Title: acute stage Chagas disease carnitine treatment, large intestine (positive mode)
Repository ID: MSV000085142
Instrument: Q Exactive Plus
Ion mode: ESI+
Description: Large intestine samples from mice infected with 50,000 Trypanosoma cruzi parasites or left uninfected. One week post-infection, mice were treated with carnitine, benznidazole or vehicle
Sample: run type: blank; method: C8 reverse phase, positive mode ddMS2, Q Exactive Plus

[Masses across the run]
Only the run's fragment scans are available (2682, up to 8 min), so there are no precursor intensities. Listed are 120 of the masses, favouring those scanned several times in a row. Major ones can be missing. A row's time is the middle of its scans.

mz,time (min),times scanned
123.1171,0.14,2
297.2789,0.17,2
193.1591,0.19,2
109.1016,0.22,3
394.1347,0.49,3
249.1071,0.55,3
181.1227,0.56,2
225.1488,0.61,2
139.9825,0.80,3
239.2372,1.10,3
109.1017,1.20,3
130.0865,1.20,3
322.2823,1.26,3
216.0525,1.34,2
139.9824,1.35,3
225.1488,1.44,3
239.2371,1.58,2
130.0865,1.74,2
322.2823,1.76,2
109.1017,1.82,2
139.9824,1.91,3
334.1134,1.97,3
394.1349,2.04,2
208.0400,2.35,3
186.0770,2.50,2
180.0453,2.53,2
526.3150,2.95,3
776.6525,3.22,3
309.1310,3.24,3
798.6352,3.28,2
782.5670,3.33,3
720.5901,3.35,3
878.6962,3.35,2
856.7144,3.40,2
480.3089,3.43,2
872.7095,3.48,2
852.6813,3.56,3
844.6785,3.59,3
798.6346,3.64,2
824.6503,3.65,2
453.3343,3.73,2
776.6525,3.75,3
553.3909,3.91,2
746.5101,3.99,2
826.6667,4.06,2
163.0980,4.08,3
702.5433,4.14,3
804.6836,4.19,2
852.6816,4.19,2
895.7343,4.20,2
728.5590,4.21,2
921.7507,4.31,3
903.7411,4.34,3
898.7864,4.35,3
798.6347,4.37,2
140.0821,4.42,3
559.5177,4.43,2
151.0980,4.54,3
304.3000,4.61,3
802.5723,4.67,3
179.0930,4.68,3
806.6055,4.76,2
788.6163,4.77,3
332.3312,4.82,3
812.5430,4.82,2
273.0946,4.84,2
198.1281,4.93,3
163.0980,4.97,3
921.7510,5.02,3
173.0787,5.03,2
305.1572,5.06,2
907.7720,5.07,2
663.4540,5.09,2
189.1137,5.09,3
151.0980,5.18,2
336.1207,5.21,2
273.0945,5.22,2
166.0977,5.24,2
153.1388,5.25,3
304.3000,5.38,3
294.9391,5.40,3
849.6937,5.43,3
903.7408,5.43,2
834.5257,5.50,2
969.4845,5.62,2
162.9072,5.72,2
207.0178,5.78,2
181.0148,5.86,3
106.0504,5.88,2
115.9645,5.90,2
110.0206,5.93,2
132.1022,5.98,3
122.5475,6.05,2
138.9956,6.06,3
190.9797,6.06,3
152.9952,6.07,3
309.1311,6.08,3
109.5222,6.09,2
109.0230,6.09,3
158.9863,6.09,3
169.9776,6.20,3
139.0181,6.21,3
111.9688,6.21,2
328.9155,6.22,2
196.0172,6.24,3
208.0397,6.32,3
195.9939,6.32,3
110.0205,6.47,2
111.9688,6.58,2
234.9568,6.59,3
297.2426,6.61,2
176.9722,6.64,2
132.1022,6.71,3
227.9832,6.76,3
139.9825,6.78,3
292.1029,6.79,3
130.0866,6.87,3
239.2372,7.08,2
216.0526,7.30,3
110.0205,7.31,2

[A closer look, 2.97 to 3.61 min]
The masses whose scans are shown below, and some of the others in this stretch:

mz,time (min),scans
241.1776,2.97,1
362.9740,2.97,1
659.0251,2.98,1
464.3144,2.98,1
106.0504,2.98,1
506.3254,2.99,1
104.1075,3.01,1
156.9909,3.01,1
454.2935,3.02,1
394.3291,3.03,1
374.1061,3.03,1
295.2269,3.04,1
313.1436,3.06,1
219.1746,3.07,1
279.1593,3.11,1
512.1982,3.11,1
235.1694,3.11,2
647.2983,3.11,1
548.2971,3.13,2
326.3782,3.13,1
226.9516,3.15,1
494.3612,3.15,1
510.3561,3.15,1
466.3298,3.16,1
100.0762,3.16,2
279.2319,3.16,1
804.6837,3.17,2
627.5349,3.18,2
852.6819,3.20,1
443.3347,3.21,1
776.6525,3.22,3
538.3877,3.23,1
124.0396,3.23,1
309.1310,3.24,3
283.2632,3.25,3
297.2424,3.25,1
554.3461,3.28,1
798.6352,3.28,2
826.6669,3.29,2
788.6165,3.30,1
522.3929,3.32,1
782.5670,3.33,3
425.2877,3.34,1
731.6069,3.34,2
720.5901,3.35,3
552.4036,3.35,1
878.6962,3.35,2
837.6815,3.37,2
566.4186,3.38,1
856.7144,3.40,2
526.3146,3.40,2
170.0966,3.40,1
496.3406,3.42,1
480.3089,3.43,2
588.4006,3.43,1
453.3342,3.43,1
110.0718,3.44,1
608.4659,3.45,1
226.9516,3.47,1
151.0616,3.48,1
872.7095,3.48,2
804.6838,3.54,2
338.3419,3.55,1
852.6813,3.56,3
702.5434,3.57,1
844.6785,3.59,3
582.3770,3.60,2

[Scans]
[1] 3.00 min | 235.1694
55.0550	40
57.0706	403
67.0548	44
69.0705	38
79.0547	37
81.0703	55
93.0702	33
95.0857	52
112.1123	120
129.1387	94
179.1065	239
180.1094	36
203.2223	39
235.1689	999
Likely formula C15H22O2 ([M+H]+, ion C15H23O2+).
Annotated peaks: 235.1689: precursor; 179.1065: C11H15O2+ (loss of C4H8); 95.0857: C7H11+; 93.0702: C7H9+; 81.0703: C6H9+; 79.0547: C6H7+; 69.0705: C5H9+; 67.0548: C5H7+; 57.0706: C4H9+; 55.0550: C4H7+
Structure candidates for C15H22O2 [M+H]+, most likely first: 3,5-Di-tert-butylbenzoic acid, CC(C)(C)c1cc(C(=O)O)cc(C(C)(C)C)c1: 44%; 3,5-Ditert-butyl-4-hydroxybenzaldehyde, CC(C)(C)c1cc(C=O)cc(C(C)(C)C)c1O: 14%; 3,5-Di-tert-butylsalicylaldehyde, CC(C)(C)c1cc(C=O)c(O)c(C(C)(C)C)c1: 13%; 4,6-ditert-butyl-1,3-benzodioxole, CC(C)(C)c1cc2c(c(C(C)(C)C)c1)OCO2: 4%; 5,6-ditert-butyl-1,3-benzodioxole, CC(C)(C)c1cc2c(cc1C(C)(C)C)OCO2: 4%; something else: 21%

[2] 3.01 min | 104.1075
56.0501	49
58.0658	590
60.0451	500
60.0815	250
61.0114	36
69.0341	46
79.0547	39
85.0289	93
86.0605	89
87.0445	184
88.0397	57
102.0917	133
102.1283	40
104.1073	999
Ion formula probably C5H14NO+.
Annotated peaks: 104.1073: precursor; 60.0815: C3H10N+ (loss of C2H4O); 60.0451: C2H6NO+ (loss of C3H8); 58.0658: C3H8N+ (loss of C2H6O); 56.0501: C3H6N+

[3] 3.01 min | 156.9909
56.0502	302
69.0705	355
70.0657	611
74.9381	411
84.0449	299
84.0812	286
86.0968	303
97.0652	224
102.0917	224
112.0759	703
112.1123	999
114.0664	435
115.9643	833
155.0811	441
No confident formula. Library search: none.

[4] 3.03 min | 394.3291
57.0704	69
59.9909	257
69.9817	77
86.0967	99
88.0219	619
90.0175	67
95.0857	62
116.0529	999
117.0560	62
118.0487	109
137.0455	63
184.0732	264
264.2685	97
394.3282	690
The ion is C22H45NNaO3+. Another ion of the same compound would help confirm this. Some main peaks are unassigned, so the spectrum may be mixed.

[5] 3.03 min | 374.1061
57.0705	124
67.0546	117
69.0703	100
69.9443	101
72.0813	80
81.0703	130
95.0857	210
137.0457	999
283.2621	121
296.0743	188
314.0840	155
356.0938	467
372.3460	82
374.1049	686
Likely formula C13H21NO10 ([M+Na]+, ion C13H21NNaO10+). Another ion of the same compound would help confirm this.
Annotated peaks: 374.1049: precursor; 296.0743: C11H15NNaO7+ (loss of C2H6O3); 137.0457: C4H9O5+; 95.0857: C7H11+; 81.0703: C6H9+; 72.0813: C4H10N+; 69.0703: C5H9+; 67.0546: C5H7+; 57.0705: C4H9+

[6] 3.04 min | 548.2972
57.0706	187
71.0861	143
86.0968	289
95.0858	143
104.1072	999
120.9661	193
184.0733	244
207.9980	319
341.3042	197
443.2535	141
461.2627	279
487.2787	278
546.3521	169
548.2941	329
Likely the lipid LPS 18:0 (C24H48NO9P, [M+Na]+).
Annotated peaks: 548.2941: precursor; 443.2535: C21H41NaO6P+; 207.9980: C3H8NNaO6P+; 104.1072: C5H14NO+; 95.0858: C7H11+; 86.0968: C5H12N+; 71.0861: C5H11+; 57.0706: C4H9+

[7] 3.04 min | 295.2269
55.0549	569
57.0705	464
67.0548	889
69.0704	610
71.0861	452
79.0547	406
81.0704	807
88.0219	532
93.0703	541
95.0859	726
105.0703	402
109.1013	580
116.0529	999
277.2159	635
Neutral losses: H2O to 277.2159. Low-mass fragments fit 109.1013 C8H13+, 105.0703 C8H9+, 95.0859 C7H11+, 93.0703 C7H9+, 81.0704 C6H9+, 79.0547 C6H7+, 71.0861 C5H11+, 69.0704 C5H9+, 67.0548 C5H7+. No confident formula. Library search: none.

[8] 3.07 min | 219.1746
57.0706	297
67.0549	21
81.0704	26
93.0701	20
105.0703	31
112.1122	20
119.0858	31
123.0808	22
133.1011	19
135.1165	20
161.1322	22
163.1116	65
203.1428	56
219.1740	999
Tentatively 3,5-Di-tert-butyl-4-hydroxybenzyl alcohol, CC(C)(C)c1cc(CO)cc(C(C)(C)C)c1O (C15H24O2, [M+H-H2O]+).
Annotated peaks: 219.1740: precursor; 203.1428: C14H19O+ (loss of CH4); 163.1116: C11H15O+ (loss of C4H8); 161.1322: C12H17+ (loss of C3H6O); 135.1165: C10H15+ (loss of C5H8O); 133.1011: C10H13+ (loss of C5H10O); 123.0808: C8H11O+ (loss of C7H12); 119.0858: C9H11+; 105.0703: C8H9+; 93.0701: C7H9+; 81.0704: C6H9+; 67.0549: C5H7+; 57.0706: C4H9+
Structure candidates, most likely first: 3,5-Di-tert-butyl-4-hydroxybenzyl alcohol, CC(C)(C)c1cc(CO)cc(C(C)(C)C)c1O as [M+H-H2O]+: 52%; C=C1C=C(C(C)(C)C)C(=O)C(C(C)(C)C)=C1 as [M+H]+: 5%; something else: 43%

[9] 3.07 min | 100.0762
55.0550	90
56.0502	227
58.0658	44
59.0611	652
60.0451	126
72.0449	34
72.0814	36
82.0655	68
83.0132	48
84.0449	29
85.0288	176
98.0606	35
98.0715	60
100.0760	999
The ion is C5H10NO+.

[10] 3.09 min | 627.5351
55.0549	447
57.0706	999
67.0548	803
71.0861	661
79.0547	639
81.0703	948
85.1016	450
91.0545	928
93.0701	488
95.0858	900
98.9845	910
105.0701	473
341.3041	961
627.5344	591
Low-mass fragments fit 105.0701 C8H9+, 95.0858 C7H11+, 93.0701 C7H9+, 91.0545 C7H7+, 85.1016 C6H13+, 81.0703 C6H9+, 79.0547 C6H7+, 71.0861 C5H11+, 67.0548 C5H7+. Commonly read as 91.0545 (benzyl or tropylium), though other structures fit. No confident formula. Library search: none.

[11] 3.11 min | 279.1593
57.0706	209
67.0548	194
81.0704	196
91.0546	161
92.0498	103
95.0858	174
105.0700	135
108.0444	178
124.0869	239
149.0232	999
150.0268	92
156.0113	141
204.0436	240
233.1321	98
The ion is C16H23O4+.
Annotated peaks: 149.0232: C8H5O3+; 105.0700: C8H9+; 95.0858: C7H11+; 91.0546: C7H7+; 81.0704: C6H9+; 67.0548: C5H7+; 57.0706: C4H9+
Structure candidates for C16H22O4 [M+H]+, most likely first: Dibutyl phthalate, CCCCOC(=O)c1ccccc1C(=O)OCCCC: 26%; something else: 74%

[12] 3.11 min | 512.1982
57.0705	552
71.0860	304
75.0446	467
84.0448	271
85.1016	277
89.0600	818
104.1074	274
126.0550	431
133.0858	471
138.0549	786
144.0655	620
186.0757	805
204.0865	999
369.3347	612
Likely formula C20H35NO15 ([M+H-H2O]+, ion C20H34NO14+). Likely class: Organooxygen compounds.
Annotated peaks: 204.0865: C8H14NO5+; 186.0757: C8H12NO4+; 144.0655: C6H10NO3+; 138.0549: C7H8NO2+; 133.0858: C6H13O3+; 126.0550: C6H8NO2+; 104.1074: C5H14NO+; 89.0600: C4H9O2+; 85.1016: C6H13+; 84.0448: C4H6NO+; 75.0446: C3H7O2+; 71.0860: C5H11+; 57.0705: C4H9+
Structure candidates for C20H35NO15 [M+H-H2O]+, most likely first: Glycan Le-X Trisaccharide, CC(=O)NC1C(O)OC(CO)C(OC2OC(CO)C(O)C(O)C2O)C1OC1OC(C)C(O)C(O)C1O: 12%; globo-H, CC(=O)NC1C(O)OC(CO)C(O)C1OC1OC(CO)C(O)C(O)C1OC1OC(C)C(O)C(O)C1O: 6%; Glycan Le-A Trisaccharide, CC(=O)NC1C(O)OC(CO)C(OC2OC(C)C(O)C(O)C2O)C1OC1OC(CO)C(O)C(O)C1O: 3%; Glycan A-Trisaccharide, CC(=O)NC1C(OC2C(O)C(CO)OC(O)C2OC2OC(C)C(O)C(O)C2O)OC(CO)C(O)C1O: 3%; something else: 76%

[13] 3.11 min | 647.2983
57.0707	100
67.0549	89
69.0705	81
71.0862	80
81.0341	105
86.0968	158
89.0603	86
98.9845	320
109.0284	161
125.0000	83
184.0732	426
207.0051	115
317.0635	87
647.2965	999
Low-mass fragments fit 109.0284 C6H5O2+, 89.0603 C4H9O2+, 86.0968 C5H12N+, 81.0341 C5H5O+, 71.0862 C5H11+, 69.0705 C5H9+, 67.0549 C5H7+. Commonly read as 89.0603 (polyethylene glycol unit), though other structures fit. No confident formula. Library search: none.

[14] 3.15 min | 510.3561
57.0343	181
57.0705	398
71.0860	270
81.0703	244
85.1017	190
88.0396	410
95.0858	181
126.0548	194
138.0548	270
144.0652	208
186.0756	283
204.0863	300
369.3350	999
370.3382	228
The ion is C25H53NO7P+. Likely class: Glycerophospholipids.
Annotated peaks: 186.0756: C8H12NO4+; 144.0652: C6H10NO3+; 138.0548: C7H8NO2+; 126.0548: C6H8NO2+; 95.0858: C7H11+; 88.0396: C3H6NO2+; 85.1017: C6H13+; 81.0703: C6H9+; 71.0860: C5H11+; 57.0705: C4H9+; 57.0343: C3H5O+

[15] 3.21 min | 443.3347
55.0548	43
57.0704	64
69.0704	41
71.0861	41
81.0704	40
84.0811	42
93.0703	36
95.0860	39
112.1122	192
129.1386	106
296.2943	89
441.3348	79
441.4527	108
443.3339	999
Low-mass fragments fit 129.1386 C7H17N2+, 112.1122 C7H14N+, 95.0860 C7H11+, 93.0703 C7H9+, 84.0811 C5H10N+, 81.0704 C6H9+, 71.0861 C5H11+, 69.0704 C5H9+, 57.0704 C4H9+, 55.0548 C4H7+. Commonly read as 84.0811 (lysine or pipecolate immonium), though other structures fit. No confident formula. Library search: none.

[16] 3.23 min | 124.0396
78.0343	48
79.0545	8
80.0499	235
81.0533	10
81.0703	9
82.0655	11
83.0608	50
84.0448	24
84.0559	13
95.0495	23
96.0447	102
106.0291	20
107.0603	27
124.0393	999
Tentatively nicotinic acid, O=C(O)c1cccnc1 (C6H5NO2, [M+H]+). Likely class: Pyridines and derivatives.
Annotated peaks: 124.0393: precursor; 106.0291: C6H4NO+ (loss of H2O); 96.0447: C5H6NO+ (loss of CO); 80.0499: C5H6N+ (loss of CO2); 78.0343: C5H4N+ (loss of CH2O2)
Structure candidates for C6H5NO2 [M+H]+, most likely first: nicotinic acid, O=C(O)c1cccnc1: 65%; something else: 35%

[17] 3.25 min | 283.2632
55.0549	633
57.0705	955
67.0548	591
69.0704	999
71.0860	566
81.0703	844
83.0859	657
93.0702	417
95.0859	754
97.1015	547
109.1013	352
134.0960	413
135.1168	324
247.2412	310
Neutral losses: 2 H2O to 247.2412. Low-mass fragments fit 109.1013 C8H13+, 97.1015 C7H13+, 95.0859 C7H11+, 83.0859 C6H11+, 81.0703 C6H9+, 71.0860 C5H11+, 69.0704 C5H9+, 67.0548 C5H7+. No confident formula. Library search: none.

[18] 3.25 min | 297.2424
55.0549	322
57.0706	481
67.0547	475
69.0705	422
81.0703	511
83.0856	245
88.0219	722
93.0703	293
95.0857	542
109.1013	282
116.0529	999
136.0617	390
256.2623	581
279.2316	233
The ion is C18H33O3+.
Annotated peaks: 279.2316: C18H31O2+ (loss of H2O); 109.1013: C8H13+; 95.0857: C7H11+; 93.0703: C7H9+; 83.0856: C6H11+; 81.0703: C6H9+; 69.0705: C5H9+; 67.0547: C5H7+; 57.0706: C4H9+; 55.0549: C4H7+

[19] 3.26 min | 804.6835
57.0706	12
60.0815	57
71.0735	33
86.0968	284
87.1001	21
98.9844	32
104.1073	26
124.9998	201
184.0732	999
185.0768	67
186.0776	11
ether phosphatidylcholine; PC O-38:0; C46H94NO7P; [M+H]+. Only the total of carbons and double bonds is known.
Annotated peaks: 184.0732: C5H15NO4P+; 124.9998: C2H6O4P+; 86.0968: C5H12N+; 60.0815: C3H10N+

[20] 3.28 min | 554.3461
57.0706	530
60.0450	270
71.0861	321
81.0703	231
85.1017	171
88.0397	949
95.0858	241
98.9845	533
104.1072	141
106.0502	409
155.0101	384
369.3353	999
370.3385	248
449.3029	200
The ion is C26H53NO9P+.
Annotated peaks: 449.3029: C23H46O6P+; 155.0101: C3H8O5P+; 106.0502: C3H8NO3+; 104.1072: C5H14NO+; 98.9845: H4O4P+; 95.0858: C7H11+; 88.0397: C3H6NO2+; 85.1017: C6H13+; 81.0703: C6H9+; 71.0861: C5H11+; 60.0450: C2H6NO+; 57.0706: C4H9+

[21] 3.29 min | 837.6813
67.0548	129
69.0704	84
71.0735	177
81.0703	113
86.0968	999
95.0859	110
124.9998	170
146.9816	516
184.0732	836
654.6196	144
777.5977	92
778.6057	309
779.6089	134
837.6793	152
Likely the lipid SM 42:1;O2 (C47H95N2O6P, [M+Na]+). Another ion of the same compound would help confirm this.
Annotated peaks: 837.6793: precursor; 654.6196: C44H80NO2+; 146.9816: C2H5NaO4P+; 95.0859: C7H11+; 86.0968: C5H12N+; 81.0703: C6H9+; 69.0704: C5H9+; 67.0548: C5H7+

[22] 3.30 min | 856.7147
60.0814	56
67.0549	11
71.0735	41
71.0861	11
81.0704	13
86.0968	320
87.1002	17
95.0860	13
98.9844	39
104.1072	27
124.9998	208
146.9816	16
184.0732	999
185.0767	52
[M+H]+ of PC O-42:2, C50H98NO7P (rule-based lipid annotation). Only the total of carbons and double bonds is known.
Annotated peaks: 184.0732: C5H15NO4P+; 124.9998: C2H6O4P+; 86.0968: C5H12N+; 60.0814: C3H10N+

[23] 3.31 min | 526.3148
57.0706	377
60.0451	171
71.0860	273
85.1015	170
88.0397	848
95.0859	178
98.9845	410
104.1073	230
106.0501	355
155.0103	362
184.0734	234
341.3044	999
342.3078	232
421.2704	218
The ion is C24H49NO9P+.
Annotated peaks: 184.0734: C5H15NO4P+; 155.0103: C3H8O5P+; 106.0501: C3H8NO3+; 104.1073: C5H14NO+; 98.9845: H4O4P+; 95.0859: C7H11+; 88.0397: C3H6NO2+; 85.1015: C6H13+; 71.0860: C5H11+; 60.0451: C2H6NO+; 57.0706: C4H9+

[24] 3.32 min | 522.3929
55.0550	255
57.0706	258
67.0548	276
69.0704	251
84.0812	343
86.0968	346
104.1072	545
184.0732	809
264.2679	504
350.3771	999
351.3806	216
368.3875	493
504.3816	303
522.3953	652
The ion is C27H57NO6P+.
Annotated peaks: 522.3953: precursor; 504.3816: C27H55NO5P+ (loss of H2O); 184.0732: C5H15NO4P+; 104.1072: C5H14NO+; 86.0968: C5H12N+; 84.0812: C5H10N+; 69.0704: C5H9+; 67.0548: C5H7+; 57.0706: C4H9+; 55.0550: C4H7+

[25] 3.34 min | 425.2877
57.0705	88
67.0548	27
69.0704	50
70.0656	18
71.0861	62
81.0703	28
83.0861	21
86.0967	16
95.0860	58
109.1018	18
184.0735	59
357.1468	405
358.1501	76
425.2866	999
The ion is C22H42NaO6+. Another ion of the same compound would help confirm this.

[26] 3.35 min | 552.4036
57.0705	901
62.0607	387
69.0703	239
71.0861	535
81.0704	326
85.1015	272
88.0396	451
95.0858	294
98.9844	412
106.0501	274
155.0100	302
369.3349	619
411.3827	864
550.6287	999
The ion is C28H59NO7P+.
Annotated peaks: 155.0100: C3H8O5P+; 106.0501: C3H8NO3+; 98.9844: H4O4P+; 95.0858: C7H11+; 88.0396: C3H6NO2+; 85.1015: C6H13+; 81.0704: C6H9+; 71.0861: C5H11+; 69.0703: C5H9+; 62.0607: C2H8NO+; 57.0705: C4H9+

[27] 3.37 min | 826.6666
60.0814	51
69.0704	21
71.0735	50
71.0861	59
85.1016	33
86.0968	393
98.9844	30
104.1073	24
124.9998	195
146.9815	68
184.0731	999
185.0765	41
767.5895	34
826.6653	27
Ion formula probably C46H94NNaO7P+. Another ion of the same compound would help confirm this.
Annotated peaks: 826.6653: precursor; 146.9815: C2H5NaO4P+; 86.0968: C5H12N+; 71.0861: C5H11+; 60.0814: C3H10N+

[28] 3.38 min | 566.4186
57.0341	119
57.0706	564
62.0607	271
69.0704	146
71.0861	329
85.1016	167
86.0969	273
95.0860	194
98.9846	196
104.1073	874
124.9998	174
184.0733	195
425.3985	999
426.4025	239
The ion is C29H61NO7P+.
Annotated peaks: 184.0733: C5H15NO4P+; 124.9998: C2H6O4P+; 104.1073: C5H14NO+; 98.9846: H4O4P+; 95.0860: C7H11+; 86.0969: C5H12N+; 85.1016: C6H13+; 71.0861: C5H11+; 69.0704: C5H9+; 62.0607: C2H8NO+; 57.0706: C4H9+; 57.0341: C3H5O+

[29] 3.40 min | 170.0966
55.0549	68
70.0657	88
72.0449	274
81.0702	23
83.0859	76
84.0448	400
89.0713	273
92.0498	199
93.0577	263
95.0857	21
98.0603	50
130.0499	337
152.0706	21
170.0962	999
The ion is C12H12N+.

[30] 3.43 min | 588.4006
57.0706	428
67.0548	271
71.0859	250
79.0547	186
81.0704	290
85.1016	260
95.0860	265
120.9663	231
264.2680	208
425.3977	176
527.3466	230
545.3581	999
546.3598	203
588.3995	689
Likely the lipid LPE 24:0 (C29H60NO7P, [M+Na]+).
Annotated peaks: 588.3995: precursor; 545.3581: C27H55NaO7P+ (loss of C2H5N); 95.0860: C7H11+; 85.1016: C6H13+; 81.0704: C6H9+; 79.0547: C6H7+; 71.0859: C5H11+; 67.0548: C5H7+; 57.0706: C4H9+

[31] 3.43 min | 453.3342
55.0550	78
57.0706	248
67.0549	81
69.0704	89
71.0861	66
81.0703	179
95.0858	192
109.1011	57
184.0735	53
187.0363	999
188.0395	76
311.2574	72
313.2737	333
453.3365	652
Ion formula probably C23H50O6P+. May be an in-source fragment.
Annotated peaks: 453.3365: precursor; 313.2737: C19H37O3+; 187.0363: C4H12O6P+; 109.1011: C8H13+; 95.0858: C7H11+; 81.0703: C6H9+; 71.0861: C5H11+; 69.0704: C5H9+; 67.0549: C5H7+; 57.0706: C4H9+; 55.0550: C4H7+

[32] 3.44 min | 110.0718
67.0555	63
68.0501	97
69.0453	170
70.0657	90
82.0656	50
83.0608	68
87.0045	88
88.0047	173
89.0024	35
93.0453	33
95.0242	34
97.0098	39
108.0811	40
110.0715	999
The ion is C5H8N3+. A better scan would help confirm this.

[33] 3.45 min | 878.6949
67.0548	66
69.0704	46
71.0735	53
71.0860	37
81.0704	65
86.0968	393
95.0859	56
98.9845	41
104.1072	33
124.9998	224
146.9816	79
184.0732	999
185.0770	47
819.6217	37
Elutes with scan 22, and the two masses fit one molecule, C50H98NO7P, as [M+H]+ there and [M+Na]+ here. Without that clue: Low-mass fragments fit 95.0859 C7H11+, 86.0968 C5H12N+, 81.0704 C6H9+, 67.0548 C5H7+. No confident formula. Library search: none.

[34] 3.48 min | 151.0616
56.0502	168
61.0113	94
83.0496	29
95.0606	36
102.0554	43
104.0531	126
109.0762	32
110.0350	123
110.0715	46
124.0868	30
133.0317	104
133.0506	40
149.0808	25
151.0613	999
Ion formula probably C6H7N4O+.

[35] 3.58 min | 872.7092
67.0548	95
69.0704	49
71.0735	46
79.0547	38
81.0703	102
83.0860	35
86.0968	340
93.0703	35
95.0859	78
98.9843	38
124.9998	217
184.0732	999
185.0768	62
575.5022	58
Likely formula C50H98NO8P ([M+H]+, ion C50H99NO8P+).
Annotated peaks: 184.0732: C5H15NO4P+; 124.9998: C2H6O4P+; 95.0859: C7H11+; 86.0968: C5H12N+; 81.0703: C6H9+; 69.0704: C5H9+; 67.0548: C5H7+

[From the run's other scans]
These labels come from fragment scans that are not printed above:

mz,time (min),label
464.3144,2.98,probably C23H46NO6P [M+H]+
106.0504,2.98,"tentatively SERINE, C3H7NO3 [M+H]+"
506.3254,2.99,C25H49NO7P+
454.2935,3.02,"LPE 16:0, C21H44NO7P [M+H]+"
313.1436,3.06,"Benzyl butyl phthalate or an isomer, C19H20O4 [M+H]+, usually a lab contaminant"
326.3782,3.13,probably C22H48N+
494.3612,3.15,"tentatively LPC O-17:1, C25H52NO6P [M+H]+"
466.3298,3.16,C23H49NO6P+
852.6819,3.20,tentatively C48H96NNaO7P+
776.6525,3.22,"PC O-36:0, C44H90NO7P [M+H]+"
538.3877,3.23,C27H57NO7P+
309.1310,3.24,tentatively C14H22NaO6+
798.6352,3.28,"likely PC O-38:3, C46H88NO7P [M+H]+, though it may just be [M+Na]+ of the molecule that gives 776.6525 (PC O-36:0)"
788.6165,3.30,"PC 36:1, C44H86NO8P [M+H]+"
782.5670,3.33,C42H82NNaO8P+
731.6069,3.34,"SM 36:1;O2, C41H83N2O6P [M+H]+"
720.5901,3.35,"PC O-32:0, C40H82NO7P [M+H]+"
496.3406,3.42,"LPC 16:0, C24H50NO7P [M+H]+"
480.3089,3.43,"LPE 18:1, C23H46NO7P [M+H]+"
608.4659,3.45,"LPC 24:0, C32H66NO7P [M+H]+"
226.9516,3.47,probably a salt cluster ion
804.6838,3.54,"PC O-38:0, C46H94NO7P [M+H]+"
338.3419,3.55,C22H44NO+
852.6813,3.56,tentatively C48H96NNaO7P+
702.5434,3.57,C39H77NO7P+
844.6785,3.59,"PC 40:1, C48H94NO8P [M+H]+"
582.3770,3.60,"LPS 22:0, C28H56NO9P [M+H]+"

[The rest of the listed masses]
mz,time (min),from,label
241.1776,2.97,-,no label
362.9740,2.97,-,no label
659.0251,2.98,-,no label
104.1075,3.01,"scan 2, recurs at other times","tentatively C5H14NO+ (perhaps background, or a peak's tail)"
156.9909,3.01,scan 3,no label
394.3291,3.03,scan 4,probably C22H45NNaO3+ (the spectrum may be mixed)
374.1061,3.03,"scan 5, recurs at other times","probably C13H21NO10 [M+Na]+ (perhaps background, or a peak's tail)"
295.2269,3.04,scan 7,no label
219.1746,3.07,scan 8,"tentatively 3,5-Di-tert-butyl-4-hydroxybenzyl alcohol, C15H24O2 [M+H-H2O]+, usually a lab contaminant"
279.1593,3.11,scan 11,C16H23O4+
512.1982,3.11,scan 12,probably C20H35NO15 [M+H-H2O]+
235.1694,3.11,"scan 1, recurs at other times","probably C15H22O2 [M+H]+ (perhaps background, or a peak's tail)"
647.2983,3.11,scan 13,no label
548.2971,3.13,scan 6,"likely LPS 18:0, C24H48NO9P [M+Na]+"
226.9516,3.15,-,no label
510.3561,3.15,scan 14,C25H53NO7P+
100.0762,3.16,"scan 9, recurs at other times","probably C5H10NO+ (perhaps background, or a peak's tail)"
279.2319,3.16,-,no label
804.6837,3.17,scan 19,"PC O-38:0, C46H94NO7P [M+H]+"
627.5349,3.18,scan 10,no label
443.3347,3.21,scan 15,no label
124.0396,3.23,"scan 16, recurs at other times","tentatively nicotinic acid, C6H5NO2 [M+H]+ (perhaps background, or a peak's tail)"
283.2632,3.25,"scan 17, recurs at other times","no label (perhaps background, or a peak's tail)"
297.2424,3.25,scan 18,C18H33O3+
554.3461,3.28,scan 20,C26H53NO9P+
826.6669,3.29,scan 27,tentatively C46H94NNaO7P+
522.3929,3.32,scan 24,C27H57NO6P+
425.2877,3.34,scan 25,probably C22H42NaO6+
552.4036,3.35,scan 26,C28H59NO7P+
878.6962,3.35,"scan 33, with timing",probably [M+Na]+ of the molecule that gives 856.7144 (PC O-42:2)
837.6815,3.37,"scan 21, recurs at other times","likely SM 42:1;O2, C47H95N2O6P [M+Na]+ (perhaps background, or a peak's tail)"
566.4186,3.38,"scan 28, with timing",probably [M+H]+ of the molecule that gives 588.4006 (likely LPE 24:0)
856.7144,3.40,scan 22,"PC O-42:2, C50H98NO7P [M+H]+"
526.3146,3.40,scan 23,C24H49NO9P+
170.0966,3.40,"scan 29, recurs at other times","probably C12H12N+ (perhaps background, or a peak's tail)"
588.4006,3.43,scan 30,"likely LPE 24:0, C29H60NO7P [M+Na]+"
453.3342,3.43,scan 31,tentatively C23H50O6P+
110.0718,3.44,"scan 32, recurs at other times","probably C5H8N3+ (perhaps background, or a peak's tail)"
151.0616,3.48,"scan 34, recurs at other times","tentatively C6H7N4O+ (perhaps background, or a peak's tail)"
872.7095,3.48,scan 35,probably C50H98NO8P [M+H]+

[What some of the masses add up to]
- At 3.40 min, 2 masses probably come from one molecule, PC O-42:2 (C50H98NO7P): 856.7144 [M+H]+ and 878.6962 [M+Na]+.
- At 3.43 min, 2 masses probably come from one molecule, likely LPE 24:0 (C29H60NO7P): 588.4006 [M+Na]+ and 566.4186 [M+H]+.